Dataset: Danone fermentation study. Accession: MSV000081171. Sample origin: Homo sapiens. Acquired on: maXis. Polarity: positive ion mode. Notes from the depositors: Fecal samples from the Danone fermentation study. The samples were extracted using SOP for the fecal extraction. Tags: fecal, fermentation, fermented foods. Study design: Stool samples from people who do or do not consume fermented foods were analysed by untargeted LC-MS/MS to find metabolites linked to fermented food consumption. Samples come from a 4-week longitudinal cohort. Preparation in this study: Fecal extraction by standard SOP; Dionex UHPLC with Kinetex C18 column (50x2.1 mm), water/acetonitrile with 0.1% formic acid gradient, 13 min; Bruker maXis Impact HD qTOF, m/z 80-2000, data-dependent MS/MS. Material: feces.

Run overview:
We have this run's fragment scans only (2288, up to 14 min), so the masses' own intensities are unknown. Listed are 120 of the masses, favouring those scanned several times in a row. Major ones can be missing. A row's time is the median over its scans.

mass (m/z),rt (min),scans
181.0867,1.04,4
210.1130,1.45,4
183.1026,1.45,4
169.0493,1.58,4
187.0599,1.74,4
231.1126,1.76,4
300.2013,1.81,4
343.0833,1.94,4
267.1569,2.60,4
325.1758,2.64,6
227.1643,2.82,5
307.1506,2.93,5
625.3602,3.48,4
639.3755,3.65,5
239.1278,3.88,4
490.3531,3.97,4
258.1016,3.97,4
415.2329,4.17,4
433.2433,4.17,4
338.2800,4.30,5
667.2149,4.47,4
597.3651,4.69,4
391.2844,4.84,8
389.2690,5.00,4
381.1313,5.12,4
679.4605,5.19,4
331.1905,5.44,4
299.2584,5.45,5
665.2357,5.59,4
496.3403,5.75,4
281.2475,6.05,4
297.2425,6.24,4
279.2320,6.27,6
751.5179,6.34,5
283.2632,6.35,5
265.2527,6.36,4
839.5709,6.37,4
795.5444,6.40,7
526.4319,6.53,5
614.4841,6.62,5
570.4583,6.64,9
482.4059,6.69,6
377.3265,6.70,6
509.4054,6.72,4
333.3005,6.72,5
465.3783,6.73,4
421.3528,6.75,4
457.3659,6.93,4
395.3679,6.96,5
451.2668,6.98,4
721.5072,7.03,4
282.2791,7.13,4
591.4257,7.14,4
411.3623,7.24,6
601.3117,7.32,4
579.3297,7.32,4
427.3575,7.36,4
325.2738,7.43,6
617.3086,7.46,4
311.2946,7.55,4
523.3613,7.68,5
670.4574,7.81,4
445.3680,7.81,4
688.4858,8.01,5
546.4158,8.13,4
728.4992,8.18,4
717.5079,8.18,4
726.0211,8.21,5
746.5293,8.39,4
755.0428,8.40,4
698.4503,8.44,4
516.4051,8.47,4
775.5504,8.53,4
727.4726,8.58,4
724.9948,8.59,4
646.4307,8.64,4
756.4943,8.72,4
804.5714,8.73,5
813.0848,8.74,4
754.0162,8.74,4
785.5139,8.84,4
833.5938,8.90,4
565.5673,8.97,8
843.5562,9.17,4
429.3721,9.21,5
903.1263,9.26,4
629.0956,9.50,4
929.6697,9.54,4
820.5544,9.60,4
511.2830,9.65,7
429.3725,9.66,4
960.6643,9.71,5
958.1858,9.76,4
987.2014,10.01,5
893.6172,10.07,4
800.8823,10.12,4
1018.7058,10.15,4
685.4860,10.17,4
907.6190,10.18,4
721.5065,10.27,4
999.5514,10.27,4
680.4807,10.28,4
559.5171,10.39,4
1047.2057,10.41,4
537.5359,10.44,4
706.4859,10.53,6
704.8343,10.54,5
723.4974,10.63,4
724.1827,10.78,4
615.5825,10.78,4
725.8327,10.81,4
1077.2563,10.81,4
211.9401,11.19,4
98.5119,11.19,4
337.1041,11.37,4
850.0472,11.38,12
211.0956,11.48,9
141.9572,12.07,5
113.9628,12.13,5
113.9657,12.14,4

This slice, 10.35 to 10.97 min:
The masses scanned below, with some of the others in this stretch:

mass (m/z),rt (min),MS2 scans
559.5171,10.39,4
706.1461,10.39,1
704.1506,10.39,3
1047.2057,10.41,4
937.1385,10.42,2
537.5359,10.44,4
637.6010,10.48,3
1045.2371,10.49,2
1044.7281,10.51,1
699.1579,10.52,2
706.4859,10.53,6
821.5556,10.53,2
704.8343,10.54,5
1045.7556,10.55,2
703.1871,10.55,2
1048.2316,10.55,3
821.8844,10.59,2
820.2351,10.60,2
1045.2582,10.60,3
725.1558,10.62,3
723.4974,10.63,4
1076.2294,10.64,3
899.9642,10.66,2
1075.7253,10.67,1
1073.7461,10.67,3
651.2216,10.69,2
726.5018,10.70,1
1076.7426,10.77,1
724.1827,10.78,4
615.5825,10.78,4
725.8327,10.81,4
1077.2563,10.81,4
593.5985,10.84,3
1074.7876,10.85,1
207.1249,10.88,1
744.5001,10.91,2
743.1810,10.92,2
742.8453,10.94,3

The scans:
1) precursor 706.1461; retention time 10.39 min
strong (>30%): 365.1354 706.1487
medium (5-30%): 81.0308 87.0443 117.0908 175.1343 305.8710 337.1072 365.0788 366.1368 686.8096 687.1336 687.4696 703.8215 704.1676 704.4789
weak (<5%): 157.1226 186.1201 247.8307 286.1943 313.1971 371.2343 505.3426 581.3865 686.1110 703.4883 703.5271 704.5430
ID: By mass alone: 157.1226 C9H17O2+, 117.0908 C6H13O2+, 87.0443 C4H7O2+.

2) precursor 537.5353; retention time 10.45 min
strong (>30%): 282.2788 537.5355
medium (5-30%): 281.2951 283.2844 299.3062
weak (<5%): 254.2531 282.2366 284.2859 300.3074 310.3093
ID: Tentatively N-[2-(hexadecanoylamino)ethyl]hexadecanamide, CCCCCCCCCCCCCCCC(=O)NCCNC(=O)CCCCCCCCCCCCCCC or a related isomer (C34H68N2O2, [M+H]+). Estimated probability 0.68. Class: Fatty Acyls.

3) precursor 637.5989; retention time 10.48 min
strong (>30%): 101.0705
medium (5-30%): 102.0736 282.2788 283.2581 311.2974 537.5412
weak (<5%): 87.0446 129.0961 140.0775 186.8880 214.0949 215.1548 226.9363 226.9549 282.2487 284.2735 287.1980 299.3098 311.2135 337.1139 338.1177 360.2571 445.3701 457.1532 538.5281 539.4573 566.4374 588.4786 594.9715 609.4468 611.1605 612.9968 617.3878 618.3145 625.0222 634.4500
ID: Reads as inorganic or metal-containing ion. A better scan would help confirm this. Estimated probability 0.77.

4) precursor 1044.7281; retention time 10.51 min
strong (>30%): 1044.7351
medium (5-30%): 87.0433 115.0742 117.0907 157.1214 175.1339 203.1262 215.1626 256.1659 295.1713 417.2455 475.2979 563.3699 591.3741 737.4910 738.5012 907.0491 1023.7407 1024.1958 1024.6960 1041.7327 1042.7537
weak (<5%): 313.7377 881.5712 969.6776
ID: By mass alone: 117.0907 C6H13O2+, 87.0433 C4H7O2+.

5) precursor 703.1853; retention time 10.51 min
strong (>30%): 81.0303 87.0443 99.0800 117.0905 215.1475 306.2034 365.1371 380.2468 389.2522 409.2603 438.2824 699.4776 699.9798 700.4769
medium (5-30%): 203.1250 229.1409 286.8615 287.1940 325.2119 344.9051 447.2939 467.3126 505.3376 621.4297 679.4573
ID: Ion formula probably C31H36NaO17+. Much of the strong signal is not assigned to this ion.

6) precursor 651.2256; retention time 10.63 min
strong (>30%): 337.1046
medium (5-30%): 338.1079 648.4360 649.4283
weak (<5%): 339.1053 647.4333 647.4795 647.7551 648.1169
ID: Candidate ion formulas, none certain: C35H41O8P2+, score 0.10; C29H40NaO15+, score 0.10.

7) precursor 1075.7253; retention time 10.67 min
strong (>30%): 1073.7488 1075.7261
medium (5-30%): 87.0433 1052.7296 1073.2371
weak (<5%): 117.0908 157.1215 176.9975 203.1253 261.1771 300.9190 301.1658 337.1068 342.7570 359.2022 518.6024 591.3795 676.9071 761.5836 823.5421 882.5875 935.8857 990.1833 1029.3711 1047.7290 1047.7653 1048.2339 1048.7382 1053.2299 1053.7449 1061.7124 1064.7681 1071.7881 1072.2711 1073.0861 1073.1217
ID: By mass alone: 117.0908 C6H13O2+, 87.0433 C4H7O2+.

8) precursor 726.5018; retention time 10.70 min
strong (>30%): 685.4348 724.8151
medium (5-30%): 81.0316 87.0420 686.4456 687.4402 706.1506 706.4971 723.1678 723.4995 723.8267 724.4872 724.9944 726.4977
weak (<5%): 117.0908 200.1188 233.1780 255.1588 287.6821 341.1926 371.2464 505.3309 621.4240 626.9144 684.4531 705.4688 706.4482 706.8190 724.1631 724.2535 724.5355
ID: Ion formula probably C38H74NNaO8P+. This ion alone may not settle the call.

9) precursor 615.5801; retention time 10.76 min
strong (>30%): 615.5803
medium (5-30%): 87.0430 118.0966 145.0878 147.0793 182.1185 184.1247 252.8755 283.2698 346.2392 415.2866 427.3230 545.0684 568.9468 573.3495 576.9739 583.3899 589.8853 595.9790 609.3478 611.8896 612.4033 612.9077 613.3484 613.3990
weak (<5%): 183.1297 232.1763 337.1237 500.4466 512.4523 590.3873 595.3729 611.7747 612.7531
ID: Ion formula probably C38H76N2NaO2+. This ion alone may not settle the call.

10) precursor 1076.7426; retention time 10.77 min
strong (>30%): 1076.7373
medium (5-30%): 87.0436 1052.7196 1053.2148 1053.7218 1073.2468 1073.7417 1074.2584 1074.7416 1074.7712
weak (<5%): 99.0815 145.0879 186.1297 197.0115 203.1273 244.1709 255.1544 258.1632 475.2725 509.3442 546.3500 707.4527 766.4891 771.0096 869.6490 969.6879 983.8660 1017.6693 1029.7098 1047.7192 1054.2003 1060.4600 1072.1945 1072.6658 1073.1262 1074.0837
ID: Losses from the precursor: C3H9N to 1017.6693. By mass alone: 87.0436 C4H7O2+.

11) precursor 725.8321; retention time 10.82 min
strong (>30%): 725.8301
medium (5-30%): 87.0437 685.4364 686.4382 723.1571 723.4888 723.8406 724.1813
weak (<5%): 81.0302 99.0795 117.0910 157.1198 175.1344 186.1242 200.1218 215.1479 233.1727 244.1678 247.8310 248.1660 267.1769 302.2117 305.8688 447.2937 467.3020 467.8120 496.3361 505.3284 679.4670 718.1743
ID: By mass alone: 117.0910 C6H13O2+, 87.0437 C4H7O2+.

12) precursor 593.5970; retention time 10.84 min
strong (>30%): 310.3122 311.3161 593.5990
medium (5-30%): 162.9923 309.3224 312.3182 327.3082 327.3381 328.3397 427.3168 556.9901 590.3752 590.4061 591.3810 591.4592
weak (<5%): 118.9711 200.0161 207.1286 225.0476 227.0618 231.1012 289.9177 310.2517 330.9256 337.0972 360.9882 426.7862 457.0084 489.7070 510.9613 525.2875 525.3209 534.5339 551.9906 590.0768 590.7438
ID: The ion is C38H77N2O2+. A better scan would help confirm this.

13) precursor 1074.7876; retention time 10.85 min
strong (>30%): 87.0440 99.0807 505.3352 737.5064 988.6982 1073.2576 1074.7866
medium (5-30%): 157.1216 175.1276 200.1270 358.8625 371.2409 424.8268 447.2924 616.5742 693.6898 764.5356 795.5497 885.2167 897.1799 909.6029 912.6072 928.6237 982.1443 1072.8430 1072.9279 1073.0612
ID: By mass alone: 99.0807 C6H11O+, 87.0440 C4H7O2+.

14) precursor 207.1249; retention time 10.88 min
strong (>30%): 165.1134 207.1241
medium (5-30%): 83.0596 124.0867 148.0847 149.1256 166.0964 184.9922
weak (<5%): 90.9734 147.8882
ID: Losses from the precursor: C2H2O to 165.1134. Ion C10H15N4O+, likely [M+H]+ of C10H14N4O; structure open. Estimated probability 0.80.

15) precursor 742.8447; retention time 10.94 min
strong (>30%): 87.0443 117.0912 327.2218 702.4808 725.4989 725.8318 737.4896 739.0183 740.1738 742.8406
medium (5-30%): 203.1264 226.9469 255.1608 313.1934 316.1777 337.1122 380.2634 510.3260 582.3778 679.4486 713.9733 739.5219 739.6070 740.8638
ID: By mass alone: 117.0912 C6H13O2+, 87.0443 C4H7O2+.

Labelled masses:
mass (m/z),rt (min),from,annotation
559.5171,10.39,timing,"probably [M+Na]+ of the molecule that gives 537.5359 (tentatively N-[2-(hexadecanoylamino)ethyl]hexadecanamide or an isomer), usually a lab contaminant"
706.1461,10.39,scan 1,unknown
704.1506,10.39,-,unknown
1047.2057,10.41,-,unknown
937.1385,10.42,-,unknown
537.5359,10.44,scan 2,"tentatively N-[2-(hexadecanoylamino)ethyl]hexadecanamide or an isomer, C34H68N2O2 [M+H]+, usually a lab contaminant"
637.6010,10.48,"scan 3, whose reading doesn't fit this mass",unknown
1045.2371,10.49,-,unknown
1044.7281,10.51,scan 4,unknown
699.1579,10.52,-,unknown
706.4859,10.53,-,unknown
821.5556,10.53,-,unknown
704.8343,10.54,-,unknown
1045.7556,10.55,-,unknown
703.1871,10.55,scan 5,tentatively C31H36NaO17+ (the spectrum may be mixed)
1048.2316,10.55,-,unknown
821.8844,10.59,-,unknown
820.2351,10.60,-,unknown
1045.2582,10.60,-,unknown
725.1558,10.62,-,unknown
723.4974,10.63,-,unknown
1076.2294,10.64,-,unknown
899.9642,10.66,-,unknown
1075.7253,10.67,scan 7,unknown
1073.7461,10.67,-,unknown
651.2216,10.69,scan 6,unknown
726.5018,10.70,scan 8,tentatively C38H74NNaO8P+
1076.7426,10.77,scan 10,unknown
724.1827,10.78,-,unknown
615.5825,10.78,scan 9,tentatively C38H76N2NaO2+
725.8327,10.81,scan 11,unknown
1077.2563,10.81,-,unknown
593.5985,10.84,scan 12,probably C38H77N2O2+
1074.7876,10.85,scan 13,unknown
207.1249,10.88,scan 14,probably C10H14N4O [M+H]+
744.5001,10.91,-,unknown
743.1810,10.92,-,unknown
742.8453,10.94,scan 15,unknown

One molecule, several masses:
- At 10.44 min, 2 masses probably come from one molecule, tentatively N-[2-(hexadecanoylamino)ethyl]hexadecanamide or an isomer (C34H68N2O2), usually a lab contaminant: 537.5359 [M+H]+ and 559.5171 [M+Na]+.